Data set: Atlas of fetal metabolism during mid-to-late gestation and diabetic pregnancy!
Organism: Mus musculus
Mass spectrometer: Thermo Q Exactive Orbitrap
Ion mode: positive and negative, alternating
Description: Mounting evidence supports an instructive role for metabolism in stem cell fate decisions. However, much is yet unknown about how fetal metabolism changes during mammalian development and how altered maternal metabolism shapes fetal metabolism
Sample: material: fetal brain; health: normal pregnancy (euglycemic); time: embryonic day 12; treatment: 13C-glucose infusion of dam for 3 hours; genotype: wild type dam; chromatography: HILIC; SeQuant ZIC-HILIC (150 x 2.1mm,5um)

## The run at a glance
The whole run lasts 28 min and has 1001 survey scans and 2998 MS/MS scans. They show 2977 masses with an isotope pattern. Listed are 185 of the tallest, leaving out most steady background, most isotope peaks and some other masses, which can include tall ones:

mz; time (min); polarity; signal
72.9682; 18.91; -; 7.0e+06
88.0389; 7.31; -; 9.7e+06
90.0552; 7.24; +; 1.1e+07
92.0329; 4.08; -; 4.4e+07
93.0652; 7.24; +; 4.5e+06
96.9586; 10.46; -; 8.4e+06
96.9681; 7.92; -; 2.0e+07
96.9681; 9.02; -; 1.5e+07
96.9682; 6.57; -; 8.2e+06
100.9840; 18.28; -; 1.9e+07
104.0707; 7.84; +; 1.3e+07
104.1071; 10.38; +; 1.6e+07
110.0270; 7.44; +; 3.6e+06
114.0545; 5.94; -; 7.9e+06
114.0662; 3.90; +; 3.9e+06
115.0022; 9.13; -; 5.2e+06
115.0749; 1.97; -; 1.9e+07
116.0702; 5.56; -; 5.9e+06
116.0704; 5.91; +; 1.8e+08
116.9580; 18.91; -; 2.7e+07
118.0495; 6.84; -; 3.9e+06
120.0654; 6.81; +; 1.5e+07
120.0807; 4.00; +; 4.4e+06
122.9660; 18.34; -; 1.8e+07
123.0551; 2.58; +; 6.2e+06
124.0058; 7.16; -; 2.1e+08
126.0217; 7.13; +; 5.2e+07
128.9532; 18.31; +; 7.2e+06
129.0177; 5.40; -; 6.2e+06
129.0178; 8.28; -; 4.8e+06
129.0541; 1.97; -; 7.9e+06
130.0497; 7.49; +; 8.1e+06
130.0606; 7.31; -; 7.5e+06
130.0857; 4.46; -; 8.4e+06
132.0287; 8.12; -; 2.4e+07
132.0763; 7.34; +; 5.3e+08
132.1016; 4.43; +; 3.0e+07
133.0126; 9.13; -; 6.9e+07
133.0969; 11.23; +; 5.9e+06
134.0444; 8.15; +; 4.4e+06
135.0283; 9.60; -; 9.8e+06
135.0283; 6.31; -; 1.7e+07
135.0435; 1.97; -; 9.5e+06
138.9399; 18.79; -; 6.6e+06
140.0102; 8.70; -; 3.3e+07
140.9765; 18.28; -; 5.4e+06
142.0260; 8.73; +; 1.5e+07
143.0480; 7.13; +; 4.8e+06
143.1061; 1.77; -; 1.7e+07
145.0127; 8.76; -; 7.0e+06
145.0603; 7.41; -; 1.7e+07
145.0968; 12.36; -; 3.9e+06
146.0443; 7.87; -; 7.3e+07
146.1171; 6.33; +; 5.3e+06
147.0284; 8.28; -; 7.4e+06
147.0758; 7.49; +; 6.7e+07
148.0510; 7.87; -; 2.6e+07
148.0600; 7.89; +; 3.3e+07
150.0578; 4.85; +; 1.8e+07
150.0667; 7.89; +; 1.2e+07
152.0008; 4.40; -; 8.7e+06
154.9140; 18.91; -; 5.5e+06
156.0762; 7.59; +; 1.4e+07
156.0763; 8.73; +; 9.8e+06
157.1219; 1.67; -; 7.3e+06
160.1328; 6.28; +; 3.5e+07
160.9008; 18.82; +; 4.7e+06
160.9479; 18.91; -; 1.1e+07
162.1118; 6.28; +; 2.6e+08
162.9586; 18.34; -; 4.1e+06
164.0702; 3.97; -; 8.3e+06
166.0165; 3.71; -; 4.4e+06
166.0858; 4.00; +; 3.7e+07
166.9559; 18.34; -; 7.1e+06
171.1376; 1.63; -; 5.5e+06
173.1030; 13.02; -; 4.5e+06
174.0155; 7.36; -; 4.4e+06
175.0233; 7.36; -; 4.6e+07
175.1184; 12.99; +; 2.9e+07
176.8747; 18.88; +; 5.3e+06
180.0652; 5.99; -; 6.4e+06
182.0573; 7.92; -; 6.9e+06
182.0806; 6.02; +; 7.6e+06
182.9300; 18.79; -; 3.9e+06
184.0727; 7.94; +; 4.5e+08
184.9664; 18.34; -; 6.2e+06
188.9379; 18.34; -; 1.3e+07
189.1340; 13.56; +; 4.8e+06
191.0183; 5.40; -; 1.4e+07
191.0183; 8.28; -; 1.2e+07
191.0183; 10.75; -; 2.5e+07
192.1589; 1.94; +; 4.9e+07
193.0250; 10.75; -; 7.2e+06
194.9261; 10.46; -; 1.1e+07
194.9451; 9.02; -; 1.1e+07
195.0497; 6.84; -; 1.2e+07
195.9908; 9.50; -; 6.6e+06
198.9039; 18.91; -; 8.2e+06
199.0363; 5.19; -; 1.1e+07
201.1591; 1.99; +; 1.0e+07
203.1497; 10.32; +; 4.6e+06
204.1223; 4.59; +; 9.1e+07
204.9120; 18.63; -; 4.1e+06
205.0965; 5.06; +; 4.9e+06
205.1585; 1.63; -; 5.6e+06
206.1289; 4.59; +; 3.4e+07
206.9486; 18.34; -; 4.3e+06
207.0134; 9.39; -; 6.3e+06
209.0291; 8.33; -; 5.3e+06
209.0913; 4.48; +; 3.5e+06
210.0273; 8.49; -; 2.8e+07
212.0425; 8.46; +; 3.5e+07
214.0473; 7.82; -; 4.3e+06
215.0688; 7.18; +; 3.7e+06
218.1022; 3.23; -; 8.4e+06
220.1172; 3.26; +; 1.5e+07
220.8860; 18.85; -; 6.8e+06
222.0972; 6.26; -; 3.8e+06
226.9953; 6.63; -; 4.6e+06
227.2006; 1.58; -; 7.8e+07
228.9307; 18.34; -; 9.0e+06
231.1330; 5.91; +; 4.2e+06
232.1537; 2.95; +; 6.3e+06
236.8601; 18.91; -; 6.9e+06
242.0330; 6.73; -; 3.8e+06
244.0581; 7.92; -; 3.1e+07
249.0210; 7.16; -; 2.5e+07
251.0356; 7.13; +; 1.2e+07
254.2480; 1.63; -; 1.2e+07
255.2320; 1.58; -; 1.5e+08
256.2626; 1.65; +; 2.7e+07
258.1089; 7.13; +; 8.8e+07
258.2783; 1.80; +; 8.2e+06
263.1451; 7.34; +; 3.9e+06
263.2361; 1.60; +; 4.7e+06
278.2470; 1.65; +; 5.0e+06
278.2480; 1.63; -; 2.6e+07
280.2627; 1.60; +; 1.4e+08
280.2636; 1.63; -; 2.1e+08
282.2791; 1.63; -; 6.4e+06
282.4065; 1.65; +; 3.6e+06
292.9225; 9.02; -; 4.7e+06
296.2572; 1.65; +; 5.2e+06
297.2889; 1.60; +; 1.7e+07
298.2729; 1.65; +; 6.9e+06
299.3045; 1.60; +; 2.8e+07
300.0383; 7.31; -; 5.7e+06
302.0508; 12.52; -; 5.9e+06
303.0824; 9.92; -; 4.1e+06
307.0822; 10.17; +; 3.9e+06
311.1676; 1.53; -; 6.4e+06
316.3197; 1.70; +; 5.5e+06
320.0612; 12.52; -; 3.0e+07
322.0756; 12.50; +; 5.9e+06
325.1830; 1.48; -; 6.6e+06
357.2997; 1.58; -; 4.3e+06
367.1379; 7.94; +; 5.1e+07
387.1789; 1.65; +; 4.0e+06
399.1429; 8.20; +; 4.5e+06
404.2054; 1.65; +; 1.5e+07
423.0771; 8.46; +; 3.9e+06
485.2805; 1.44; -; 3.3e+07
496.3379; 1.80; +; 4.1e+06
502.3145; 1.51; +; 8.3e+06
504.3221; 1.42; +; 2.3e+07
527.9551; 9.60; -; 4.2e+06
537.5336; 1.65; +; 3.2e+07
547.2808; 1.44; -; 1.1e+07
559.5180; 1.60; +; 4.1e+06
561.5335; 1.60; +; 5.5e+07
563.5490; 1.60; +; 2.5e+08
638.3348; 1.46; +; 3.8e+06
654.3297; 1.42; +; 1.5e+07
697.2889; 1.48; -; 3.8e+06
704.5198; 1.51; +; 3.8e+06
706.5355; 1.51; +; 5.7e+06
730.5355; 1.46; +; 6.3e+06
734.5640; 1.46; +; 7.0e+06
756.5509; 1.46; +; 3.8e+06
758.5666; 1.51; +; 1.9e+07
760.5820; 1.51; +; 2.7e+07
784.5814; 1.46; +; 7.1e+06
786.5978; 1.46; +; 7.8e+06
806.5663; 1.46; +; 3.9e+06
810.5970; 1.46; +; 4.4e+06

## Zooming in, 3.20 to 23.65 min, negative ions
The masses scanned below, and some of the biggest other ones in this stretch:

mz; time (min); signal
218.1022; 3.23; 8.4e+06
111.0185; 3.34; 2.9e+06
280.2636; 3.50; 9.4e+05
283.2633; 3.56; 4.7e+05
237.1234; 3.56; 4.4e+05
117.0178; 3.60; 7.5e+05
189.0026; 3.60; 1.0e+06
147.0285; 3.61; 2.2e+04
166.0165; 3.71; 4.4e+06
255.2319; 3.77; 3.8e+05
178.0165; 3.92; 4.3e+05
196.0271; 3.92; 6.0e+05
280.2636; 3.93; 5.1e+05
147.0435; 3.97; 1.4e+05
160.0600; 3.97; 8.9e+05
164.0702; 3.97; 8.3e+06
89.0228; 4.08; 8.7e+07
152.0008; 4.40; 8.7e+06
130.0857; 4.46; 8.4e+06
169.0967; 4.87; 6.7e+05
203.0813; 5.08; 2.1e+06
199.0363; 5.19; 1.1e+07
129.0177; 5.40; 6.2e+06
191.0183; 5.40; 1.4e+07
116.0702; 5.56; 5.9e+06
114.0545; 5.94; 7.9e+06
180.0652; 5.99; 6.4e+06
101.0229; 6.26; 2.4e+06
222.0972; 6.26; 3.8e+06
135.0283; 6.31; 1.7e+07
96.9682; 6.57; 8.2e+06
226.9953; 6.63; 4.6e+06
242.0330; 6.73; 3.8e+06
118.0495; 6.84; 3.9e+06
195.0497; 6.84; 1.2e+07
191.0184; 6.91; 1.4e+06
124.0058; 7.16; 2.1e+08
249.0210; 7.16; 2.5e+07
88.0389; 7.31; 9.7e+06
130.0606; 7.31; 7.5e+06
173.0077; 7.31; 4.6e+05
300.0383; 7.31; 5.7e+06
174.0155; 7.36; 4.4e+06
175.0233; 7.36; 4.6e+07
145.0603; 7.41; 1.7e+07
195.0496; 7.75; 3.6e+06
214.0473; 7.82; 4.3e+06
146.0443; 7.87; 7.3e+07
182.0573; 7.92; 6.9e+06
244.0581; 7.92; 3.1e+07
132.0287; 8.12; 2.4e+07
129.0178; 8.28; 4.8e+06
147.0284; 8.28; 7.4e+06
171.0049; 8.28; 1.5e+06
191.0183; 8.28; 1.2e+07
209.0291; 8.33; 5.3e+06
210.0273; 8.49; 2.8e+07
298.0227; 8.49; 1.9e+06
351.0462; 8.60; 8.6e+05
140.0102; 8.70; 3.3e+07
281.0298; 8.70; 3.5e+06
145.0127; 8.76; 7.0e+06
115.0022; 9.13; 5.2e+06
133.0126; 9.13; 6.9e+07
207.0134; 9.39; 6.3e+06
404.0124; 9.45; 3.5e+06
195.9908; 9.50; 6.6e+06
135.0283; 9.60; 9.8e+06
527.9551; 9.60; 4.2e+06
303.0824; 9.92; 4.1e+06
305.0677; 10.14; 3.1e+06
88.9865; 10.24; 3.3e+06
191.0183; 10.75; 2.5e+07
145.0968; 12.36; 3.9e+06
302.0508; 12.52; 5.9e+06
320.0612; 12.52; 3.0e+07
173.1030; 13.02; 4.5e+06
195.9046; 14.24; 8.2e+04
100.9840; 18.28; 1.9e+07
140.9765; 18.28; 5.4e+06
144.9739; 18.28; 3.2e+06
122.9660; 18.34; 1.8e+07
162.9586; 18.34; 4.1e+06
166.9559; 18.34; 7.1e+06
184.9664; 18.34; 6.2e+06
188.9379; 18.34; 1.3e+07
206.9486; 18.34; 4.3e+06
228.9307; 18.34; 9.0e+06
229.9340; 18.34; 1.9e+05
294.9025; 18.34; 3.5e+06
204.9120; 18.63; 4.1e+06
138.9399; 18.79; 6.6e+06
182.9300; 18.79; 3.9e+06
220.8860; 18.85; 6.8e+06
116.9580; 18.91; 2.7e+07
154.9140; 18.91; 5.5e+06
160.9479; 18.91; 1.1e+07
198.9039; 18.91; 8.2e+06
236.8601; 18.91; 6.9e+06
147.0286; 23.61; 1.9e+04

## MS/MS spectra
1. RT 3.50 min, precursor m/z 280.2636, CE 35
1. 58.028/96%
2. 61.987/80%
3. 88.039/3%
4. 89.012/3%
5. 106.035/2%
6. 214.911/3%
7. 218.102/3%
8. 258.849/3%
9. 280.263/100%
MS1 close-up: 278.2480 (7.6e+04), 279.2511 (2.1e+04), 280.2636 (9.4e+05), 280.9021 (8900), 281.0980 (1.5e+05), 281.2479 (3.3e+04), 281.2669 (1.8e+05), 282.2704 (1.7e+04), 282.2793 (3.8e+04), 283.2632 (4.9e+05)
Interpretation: Best ion formula, uncertain: C18H34NO-. A better scan would help confirm this.

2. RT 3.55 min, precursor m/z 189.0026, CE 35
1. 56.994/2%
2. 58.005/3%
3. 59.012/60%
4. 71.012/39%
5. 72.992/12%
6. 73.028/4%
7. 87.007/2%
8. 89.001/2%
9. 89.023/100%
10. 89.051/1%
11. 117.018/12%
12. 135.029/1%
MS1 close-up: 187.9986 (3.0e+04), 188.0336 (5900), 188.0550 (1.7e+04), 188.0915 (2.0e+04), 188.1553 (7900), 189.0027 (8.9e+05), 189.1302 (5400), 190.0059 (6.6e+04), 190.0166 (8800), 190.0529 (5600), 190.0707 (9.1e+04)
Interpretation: Best ion formula, uncertain: C6H5O7-. A better scan would help confirm this. Much of the strong signal is not assigned to this ion.

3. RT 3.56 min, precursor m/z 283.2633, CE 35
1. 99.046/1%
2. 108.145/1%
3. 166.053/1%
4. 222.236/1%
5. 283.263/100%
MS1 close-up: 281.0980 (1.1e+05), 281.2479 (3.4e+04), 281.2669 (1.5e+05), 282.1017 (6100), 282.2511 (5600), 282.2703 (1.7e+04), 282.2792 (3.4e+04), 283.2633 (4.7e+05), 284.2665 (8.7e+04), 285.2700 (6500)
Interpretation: Composition C18H35O2-; not identified further.

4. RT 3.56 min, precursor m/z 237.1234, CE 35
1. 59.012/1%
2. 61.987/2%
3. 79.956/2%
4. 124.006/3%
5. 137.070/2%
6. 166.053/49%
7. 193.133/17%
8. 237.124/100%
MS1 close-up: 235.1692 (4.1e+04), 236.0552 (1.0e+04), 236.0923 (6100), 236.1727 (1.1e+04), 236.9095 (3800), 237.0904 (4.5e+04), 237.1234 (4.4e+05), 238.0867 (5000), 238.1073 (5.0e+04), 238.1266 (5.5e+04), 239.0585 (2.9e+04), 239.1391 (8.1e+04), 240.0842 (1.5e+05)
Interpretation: Best ion formula, uncertain: C12H17N2O3-. A better scan would help confirm this.

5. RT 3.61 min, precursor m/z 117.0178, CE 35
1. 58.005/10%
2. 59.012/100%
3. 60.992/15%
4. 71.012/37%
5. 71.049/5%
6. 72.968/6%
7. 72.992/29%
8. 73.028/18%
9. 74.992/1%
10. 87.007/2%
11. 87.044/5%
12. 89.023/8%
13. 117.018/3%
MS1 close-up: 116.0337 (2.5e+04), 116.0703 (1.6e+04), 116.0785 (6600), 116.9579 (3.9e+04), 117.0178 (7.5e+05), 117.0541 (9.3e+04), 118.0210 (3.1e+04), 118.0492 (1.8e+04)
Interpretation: Precursor loses CO2 to 73.028, CH2O2 to 71.012.

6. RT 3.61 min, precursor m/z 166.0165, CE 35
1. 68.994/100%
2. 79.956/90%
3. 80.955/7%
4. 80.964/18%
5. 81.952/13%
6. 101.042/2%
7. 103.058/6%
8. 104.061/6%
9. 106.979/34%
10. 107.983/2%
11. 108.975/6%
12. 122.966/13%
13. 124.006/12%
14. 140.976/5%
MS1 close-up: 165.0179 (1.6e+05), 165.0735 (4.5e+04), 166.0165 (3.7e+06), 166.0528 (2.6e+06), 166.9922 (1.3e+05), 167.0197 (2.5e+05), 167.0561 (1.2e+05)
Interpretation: Likely inorganic or metal-containing ion.

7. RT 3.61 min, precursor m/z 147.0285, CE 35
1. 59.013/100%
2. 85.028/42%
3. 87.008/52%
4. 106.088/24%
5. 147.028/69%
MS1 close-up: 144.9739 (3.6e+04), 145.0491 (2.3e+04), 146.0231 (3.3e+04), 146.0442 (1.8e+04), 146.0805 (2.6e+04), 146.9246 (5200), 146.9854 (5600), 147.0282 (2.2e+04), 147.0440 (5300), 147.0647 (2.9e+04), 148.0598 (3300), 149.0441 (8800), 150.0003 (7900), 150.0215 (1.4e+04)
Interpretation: Best ion formula, uncertain: C5H7O5-. A better scan would help confirm this. The spectrum may be mixed.

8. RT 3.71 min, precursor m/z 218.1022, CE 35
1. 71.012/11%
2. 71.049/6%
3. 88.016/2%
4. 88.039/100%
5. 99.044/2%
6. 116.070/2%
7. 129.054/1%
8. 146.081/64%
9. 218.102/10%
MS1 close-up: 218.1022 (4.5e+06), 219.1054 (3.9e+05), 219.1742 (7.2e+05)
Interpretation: C9H17NO5, seen as [M-H]-; assigned to pantothenic acid, CC(C)(CO)C(O)C(=O)NCCC(=O)O.

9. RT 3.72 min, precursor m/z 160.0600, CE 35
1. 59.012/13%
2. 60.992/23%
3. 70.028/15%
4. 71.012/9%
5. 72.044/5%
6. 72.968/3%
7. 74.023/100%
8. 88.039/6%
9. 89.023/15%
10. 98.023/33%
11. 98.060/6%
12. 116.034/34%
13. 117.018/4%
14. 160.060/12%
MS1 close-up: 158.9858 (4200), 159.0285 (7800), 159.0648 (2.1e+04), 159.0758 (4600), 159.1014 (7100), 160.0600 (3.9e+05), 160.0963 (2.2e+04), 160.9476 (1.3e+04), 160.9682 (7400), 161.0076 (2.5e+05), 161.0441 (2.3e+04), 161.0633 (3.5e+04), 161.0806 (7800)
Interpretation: [M-H]- of C6H11NO4, probably N-acetyl-threonine, CC(=O)NC(C(=O)O)C(C)O. Much of the strong signal is not assigned to this ion.

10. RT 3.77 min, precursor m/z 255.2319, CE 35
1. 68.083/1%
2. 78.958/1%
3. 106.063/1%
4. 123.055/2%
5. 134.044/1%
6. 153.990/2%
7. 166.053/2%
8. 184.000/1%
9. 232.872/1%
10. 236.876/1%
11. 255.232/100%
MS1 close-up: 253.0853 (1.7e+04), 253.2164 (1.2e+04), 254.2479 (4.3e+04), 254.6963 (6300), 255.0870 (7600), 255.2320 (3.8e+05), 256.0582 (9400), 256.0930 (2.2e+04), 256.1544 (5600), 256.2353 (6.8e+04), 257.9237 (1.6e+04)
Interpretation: Best ion formula, uncertain: C16H31O2-.

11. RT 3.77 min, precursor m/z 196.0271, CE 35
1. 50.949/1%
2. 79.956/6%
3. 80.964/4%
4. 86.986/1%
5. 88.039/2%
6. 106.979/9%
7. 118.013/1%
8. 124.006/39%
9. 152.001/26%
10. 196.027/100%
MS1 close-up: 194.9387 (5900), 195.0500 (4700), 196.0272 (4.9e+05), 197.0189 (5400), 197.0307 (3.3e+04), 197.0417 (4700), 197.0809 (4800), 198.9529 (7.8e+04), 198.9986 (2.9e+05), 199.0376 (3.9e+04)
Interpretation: Likely formula C5H11NO5S ([M-H]-, ion C5H10NO5S-).

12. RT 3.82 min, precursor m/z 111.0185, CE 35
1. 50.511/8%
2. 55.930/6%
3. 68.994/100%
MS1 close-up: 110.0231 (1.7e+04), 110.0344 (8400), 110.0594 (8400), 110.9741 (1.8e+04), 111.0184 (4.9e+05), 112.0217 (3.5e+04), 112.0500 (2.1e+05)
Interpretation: Likely inorganic or metal-containing ion. A better scan would help confirm this.

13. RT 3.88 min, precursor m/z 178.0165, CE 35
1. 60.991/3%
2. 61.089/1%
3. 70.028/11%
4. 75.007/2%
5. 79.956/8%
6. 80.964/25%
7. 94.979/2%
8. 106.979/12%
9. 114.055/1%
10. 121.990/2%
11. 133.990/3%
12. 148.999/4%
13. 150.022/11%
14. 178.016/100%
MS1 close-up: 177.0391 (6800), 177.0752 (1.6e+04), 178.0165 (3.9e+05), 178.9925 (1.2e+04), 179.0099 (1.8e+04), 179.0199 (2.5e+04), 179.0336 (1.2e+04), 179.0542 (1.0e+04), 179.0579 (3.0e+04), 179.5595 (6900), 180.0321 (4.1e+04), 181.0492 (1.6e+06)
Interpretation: Likely formula C5H9NO4S ([M-H]-, ion C5H8NO4S-).

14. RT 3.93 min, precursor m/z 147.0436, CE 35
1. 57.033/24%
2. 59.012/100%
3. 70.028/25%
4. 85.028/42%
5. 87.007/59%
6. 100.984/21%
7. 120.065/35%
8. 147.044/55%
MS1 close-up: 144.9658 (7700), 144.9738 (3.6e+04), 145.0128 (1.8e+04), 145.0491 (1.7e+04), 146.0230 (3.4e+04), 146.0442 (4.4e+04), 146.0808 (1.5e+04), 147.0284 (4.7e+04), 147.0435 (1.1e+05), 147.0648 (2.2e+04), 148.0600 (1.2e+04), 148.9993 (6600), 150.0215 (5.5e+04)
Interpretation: Best ion formula, uncertain: C3H8N4OP-. Possibly formed in the source.

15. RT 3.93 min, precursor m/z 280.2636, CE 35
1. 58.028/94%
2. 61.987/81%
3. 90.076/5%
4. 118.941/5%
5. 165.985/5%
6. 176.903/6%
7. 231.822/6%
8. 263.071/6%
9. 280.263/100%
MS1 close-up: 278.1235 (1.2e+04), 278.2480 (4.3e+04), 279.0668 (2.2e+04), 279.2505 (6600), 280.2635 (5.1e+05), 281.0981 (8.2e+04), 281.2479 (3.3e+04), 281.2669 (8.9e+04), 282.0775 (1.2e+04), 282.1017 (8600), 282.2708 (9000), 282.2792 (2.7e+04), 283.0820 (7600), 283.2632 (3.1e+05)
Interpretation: Best ion formula, uncertain: C18H34NO-.

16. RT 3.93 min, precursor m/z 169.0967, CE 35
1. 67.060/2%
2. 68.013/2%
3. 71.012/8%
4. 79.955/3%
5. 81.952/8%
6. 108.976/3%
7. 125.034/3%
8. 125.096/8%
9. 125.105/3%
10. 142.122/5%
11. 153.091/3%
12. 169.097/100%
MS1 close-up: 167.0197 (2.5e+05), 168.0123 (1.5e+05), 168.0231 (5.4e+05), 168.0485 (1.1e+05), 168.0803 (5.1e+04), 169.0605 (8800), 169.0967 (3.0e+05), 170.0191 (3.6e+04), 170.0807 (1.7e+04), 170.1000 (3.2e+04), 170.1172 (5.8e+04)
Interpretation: Best ion formula, uncertain: C8H13N2O2-. This spectrum alone may not be enough to confirm it.

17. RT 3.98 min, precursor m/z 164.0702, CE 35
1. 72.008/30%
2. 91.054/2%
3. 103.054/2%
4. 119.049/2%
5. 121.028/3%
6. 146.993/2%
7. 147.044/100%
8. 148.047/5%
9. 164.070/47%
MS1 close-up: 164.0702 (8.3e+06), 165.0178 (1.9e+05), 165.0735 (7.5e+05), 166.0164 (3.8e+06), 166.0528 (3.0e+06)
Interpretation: Composition C9H10NO2-; not identified further. A better scan would help confirm this.

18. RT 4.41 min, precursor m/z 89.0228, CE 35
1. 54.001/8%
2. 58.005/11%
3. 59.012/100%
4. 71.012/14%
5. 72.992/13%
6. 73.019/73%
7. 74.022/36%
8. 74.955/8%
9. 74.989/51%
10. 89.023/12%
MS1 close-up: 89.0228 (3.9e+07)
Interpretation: Precursor loses H2O to 71.012, CH2O to 59.012.

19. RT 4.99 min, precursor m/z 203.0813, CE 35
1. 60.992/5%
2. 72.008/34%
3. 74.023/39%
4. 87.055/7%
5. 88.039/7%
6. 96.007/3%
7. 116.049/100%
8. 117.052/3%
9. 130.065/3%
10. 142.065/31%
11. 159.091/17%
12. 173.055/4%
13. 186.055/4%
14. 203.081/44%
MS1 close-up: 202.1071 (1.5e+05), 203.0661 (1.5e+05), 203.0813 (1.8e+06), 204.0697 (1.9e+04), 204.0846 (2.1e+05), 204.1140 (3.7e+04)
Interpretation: Best ion formula, uncertain: C11H11N2O2-. This spectrum alone may not be enough to confirm it. Much of the strong signal is not assigned to this ion.

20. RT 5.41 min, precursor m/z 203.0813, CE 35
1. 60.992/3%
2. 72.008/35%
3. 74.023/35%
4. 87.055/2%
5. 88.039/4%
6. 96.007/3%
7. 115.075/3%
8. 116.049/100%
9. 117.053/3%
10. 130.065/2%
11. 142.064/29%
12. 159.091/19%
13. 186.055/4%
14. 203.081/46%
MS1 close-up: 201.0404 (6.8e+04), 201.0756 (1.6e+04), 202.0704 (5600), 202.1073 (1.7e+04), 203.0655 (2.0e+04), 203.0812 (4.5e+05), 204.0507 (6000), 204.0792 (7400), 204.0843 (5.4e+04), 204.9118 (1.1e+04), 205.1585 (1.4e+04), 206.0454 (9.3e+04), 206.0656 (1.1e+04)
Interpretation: Best ion formula, uncertain: C11H11N2O2-. This spectrum alone may not be enough to confirm it. Much of the strong signal is not assigned to this ion.

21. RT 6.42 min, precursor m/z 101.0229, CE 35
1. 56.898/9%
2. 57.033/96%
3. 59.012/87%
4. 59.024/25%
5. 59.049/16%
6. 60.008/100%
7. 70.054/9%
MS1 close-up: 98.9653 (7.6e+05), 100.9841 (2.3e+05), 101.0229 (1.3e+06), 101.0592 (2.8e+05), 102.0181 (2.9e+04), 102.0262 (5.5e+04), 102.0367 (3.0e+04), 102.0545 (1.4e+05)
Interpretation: Precursor loses C2H2O to 59.012, CO2 to 57.033.

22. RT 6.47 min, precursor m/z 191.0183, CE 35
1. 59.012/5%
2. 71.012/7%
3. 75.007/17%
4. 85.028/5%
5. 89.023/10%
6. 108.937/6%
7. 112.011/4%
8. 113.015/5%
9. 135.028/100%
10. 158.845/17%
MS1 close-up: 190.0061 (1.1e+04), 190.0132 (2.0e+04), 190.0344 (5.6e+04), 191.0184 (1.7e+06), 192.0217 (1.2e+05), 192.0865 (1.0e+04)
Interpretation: Best ion formula, uncertain: C6H7O7-. A better scan would help confirm this. Much of the strong signal is not assigned to this ion.

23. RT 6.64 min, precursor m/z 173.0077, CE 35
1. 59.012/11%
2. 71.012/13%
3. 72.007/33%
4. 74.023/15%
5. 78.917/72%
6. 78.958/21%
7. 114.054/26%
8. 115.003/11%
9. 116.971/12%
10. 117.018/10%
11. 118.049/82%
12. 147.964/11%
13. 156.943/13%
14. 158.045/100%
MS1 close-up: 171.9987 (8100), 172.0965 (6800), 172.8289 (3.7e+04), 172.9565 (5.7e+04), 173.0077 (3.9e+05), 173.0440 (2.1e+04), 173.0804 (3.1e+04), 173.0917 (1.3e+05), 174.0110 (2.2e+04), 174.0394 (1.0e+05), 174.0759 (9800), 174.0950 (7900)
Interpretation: Composition C6H5O6-; not identified further. A better scan would help confirm this. Much of the strong signal is not assigned to this ion.

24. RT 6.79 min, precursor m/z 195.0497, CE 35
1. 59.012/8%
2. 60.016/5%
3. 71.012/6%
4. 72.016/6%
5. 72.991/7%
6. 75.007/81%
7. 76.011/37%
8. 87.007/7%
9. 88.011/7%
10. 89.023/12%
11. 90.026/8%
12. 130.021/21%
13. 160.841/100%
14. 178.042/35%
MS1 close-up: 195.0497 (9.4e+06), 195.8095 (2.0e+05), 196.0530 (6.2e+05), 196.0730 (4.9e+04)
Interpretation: Composition C6H11O7-; not identified further. Much of the strong signal is not assigned to this ion.

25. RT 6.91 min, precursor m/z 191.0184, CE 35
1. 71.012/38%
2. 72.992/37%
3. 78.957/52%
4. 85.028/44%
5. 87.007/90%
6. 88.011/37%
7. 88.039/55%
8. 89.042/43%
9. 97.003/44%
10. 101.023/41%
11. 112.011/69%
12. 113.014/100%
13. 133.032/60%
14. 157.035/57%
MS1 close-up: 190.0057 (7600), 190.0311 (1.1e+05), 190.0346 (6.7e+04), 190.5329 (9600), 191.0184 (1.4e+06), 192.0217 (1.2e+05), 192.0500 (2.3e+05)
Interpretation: Composition C6H7O7-; not identified further. A better scan would help confirm this. Much of the strong signal is not assigned to this ion.

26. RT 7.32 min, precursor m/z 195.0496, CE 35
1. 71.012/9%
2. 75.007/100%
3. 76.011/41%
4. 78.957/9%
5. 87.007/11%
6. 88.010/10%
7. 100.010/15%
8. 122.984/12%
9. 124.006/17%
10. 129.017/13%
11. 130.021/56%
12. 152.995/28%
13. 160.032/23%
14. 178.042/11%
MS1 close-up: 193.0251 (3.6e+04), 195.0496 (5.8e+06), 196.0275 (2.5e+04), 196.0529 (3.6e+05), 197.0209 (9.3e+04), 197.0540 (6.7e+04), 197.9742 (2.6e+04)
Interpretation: Composition C6H11O7-; not identified further. Much of the strong signal is not assigned to this ion.

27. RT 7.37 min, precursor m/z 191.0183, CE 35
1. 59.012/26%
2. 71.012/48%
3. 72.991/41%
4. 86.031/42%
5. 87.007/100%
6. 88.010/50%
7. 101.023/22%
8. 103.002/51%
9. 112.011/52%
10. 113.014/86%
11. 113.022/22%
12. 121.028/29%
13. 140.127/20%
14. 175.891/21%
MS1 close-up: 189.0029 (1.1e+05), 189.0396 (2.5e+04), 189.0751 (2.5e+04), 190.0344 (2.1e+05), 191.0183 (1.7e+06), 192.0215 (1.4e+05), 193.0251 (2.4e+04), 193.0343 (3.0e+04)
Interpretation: Best ion formula, uncertain: C6H7O7-. Much of the strong signal is not assigned to this ion.

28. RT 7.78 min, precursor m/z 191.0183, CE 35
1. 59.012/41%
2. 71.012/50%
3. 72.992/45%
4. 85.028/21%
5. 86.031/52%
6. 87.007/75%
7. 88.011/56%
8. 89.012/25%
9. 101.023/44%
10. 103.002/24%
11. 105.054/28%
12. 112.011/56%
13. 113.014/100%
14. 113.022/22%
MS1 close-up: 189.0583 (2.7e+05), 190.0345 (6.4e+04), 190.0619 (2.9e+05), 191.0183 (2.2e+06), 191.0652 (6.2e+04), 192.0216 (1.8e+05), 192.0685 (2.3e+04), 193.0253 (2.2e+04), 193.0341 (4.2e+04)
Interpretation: Best ion formula, uncertain: C6H7O7-. Much of the strong signal is not assigned to this ion.

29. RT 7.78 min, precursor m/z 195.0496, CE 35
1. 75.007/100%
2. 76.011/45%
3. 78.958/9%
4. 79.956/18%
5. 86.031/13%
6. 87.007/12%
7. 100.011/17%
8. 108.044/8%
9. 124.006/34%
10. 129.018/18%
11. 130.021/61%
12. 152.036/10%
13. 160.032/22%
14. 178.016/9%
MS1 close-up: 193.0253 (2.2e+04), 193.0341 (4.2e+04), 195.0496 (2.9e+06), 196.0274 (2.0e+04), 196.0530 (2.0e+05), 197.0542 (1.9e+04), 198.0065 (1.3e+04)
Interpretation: Composition C6H11O7-; not identified further. Much of the strong signal is not assigned to this ion.

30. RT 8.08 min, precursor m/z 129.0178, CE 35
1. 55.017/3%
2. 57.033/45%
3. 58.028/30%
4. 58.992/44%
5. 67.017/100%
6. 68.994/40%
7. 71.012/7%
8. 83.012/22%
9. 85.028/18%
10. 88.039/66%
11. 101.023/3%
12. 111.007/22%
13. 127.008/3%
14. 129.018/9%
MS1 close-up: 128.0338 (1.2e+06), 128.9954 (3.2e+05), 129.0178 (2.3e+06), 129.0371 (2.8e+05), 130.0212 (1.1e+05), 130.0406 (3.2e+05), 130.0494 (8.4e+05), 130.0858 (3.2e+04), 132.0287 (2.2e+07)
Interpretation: Precursor loses H2O to 111.007, CO2 to 85.028, CH2O2 to 83.012.

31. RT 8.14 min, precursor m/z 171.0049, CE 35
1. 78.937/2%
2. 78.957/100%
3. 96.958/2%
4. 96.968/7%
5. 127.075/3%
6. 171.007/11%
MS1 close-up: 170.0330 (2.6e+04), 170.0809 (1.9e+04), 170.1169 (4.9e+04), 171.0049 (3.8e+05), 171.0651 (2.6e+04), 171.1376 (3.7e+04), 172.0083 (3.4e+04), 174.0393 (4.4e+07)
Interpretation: Likely formula C3H9O6P ([M-H]-, ion C3H8O6P-). Much of the strong signal is not assigned to this ion.

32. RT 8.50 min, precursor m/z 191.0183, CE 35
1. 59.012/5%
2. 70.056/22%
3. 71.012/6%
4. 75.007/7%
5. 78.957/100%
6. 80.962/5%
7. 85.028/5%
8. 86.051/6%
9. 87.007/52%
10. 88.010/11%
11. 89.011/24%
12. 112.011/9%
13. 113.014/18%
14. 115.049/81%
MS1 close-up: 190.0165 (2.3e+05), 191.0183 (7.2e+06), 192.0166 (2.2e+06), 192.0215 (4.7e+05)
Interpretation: Composition C6H7O7-; not identified further. A better scan would help confirm this. Much of the strong signal is not assigned to this ion.

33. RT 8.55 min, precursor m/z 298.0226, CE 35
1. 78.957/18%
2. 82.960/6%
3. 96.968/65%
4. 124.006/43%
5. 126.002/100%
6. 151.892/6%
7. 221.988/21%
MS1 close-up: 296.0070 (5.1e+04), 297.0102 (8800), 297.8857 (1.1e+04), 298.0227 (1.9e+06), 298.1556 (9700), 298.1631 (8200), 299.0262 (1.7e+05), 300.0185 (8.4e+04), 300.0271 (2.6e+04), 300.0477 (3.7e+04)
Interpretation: Likely inorganic or metal-containing ion. A better scan would help confirm this.

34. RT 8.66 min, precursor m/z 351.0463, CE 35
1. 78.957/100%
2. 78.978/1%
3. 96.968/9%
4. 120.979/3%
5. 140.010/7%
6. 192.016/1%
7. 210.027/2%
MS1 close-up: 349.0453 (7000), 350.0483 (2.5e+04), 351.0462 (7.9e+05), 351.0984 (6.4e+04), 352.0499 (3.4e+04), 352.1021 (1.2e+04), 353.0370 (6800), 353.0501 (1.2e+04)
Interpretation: Likely inorganic or metal-containing ion.

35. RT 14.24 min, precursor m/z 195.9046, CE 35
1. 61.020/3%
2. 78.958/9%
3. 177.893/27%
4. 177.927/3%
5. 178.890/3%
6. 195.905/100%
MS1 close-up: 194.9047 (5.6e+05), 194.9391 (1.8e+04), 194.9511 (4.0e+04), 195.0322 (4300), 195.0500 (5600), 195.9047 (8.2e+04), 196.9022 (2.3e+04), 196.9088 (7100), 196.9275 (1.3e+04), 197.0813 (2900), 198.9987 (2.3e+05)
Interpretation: Likely inorganic or metal-containing ion.

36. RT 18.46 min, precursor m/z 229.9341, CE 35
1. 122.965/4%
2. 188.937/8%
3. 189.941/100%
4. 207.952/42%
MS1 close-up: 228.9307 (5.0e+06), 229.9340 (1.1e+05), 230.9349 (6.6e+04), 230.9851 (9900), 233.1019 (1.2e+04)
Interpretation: Likely inorganic or metal-containing ion.

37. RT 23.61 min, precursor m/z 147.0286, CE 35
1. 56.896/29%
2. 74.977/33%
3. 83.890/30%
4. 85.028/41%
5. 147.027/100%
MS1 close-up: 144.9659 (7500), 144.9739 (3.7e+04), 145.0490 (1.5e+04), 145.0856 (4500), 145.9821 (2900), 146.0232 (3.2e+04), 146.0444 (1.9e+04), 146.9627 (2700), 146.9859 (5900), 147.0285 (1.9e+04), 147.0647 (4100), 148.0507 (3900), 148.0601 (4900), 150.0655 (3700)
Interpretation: Likely inorganic or metal-containing ion.

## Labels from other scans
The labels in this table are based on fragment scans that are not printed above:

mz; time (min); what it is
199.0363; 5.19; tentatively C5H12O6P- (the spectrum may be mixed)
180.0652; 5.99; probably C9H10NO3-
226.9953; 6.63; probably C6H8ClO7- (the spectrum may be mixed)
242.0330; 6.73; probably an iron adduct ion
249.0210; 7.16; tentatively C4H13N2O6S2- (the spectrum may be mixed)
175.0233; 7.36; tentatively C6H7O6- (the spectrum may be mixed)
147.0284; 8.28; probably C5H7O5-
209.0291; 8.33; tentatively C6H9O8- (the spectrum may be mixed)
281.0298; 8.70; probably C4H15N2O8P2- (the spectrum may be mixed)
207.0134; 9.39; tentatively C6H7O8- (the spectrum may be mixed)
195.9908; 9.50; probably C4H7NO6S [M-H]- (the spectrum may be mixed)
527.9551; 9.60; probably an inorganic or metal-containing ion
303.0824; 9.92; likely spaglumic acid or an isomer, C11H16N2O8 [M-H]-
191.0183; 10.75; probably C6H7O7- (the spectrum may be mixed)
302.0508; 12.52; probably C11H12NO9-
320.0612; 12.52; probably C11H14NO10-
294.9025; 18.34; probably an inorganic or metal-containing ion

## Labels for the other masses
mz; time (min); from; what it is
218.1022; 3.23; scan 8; likely pantothenic acid, C9H17NO5 [M-H]-
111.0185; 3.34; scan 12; probably an inorganic or metal-containing ion
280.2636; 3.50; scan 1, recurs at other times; tentatively C18H34NO- (perhaps background, or a peak's tail)
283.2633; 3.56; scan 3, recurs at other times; probably C18H35O2- (perhaps background, or a peak's tail)
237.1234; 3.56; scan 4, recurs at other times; tentatively C12H17N2O3- (perhaps background, or a peak's tail)
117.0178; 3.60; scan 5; no label
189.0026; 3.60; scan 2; tentatively C6H5O7- (the spectrum may be mixed)
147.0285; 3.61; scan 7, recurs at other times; tentatively C5H7O5- (the spectrum may be mixed) (perhaps background, or a peak's tail)
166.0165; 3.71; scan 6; probably an inorganic or metal-containing ion
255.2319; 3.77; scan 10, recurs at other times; tentatively C16H31O2- (perhaps background, or a peak's tail)
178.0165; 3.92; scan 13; probably C5H9NO4S [M-H]-
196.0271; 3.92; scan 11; probably C5H11NO5S [M-H]-
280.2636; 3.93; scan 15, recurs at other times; tentatively C18H34NO- (perhaps background, or a peak's tail)
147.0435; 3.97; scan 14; tentatively C3H8N4OP-
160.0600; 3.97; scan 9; likely N-acetyl-threonine, C6H11NO4 [M-H]- (the spectrum may be mixed)
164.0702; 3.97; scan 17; probably C9H10NO2-
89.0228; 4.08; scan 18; no label
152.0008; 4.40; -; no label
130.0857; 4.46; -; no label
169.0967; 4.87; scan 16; tentatively C8H13N2O2-
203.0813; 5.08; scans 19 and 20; tentatively C11H11N2O2- (the spectrum may be mixed)
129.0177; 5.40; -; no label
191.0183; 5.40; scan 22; tentatively C6H7O7- (the spectrum may be mixed)
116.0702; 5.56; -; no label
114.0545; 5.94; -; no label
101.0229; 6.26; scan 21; no label
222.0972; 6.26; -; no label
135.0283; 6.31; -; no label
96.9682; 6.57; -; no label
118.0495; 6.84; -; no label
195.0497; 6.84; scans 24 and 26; probably C6H11O7- (the spectrum may be mixed)
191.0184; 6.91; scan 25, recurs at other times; probably C6H7O7- (the spectrum may be mixed) (perhaps background, or a peak's tail)
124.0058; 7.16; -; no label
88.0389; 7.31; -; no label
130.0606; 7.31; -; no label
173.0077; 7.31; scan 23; probably C6H5O6- (the spectrum may be mixed)
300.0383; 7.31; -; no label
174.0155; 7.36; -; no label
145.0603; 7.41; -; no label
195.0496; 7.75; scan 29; probably C6H11O7- (the spectrum may be mixed)
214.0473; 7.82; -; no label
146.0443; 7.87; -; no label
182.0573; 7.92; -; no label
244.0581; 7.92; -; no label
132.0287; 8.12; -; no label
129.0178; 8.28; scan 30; no label
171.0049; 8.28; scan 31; probably C3H9O6P [M-H]- (the spectrum may be mixed)
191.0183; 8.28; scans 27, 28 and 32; tentatively C6H7O7- (the spectrum may be mixed)
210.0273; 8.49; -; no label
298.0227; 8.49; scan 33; probably an inorganic or metal-containing ion
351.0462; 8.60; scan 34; probably an inorganic or metal-containing ion
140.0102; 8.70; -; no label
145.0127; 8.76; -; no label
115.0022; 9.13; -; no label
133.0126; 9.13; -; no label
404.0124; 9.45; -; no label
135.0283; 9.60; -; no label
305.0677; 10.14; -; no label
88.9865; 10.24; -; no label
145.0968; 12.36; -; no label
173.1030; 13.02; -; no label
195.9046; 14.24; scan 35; probably an inorganic or metal-containing ion
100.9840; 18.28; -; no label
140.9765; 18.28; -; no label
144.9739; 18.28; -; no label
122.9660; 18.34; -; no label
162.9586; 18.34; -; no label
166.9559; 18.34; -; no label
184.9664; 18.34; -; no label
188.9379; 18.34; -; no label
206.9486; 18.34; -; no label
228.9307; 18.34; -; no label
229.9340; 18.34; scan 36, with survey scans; probably an isotope peak of 228.9307
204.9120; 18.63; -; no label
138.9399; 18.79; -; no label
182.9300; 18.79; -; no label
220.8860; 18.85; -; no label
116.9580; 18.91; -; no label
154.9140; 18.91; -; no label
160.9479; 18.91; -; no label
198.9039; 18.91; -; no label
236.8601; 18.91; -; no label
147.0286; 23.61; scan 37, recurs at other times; probably an inorganic or metal-containing ion (perhaps background, or a peak's tail)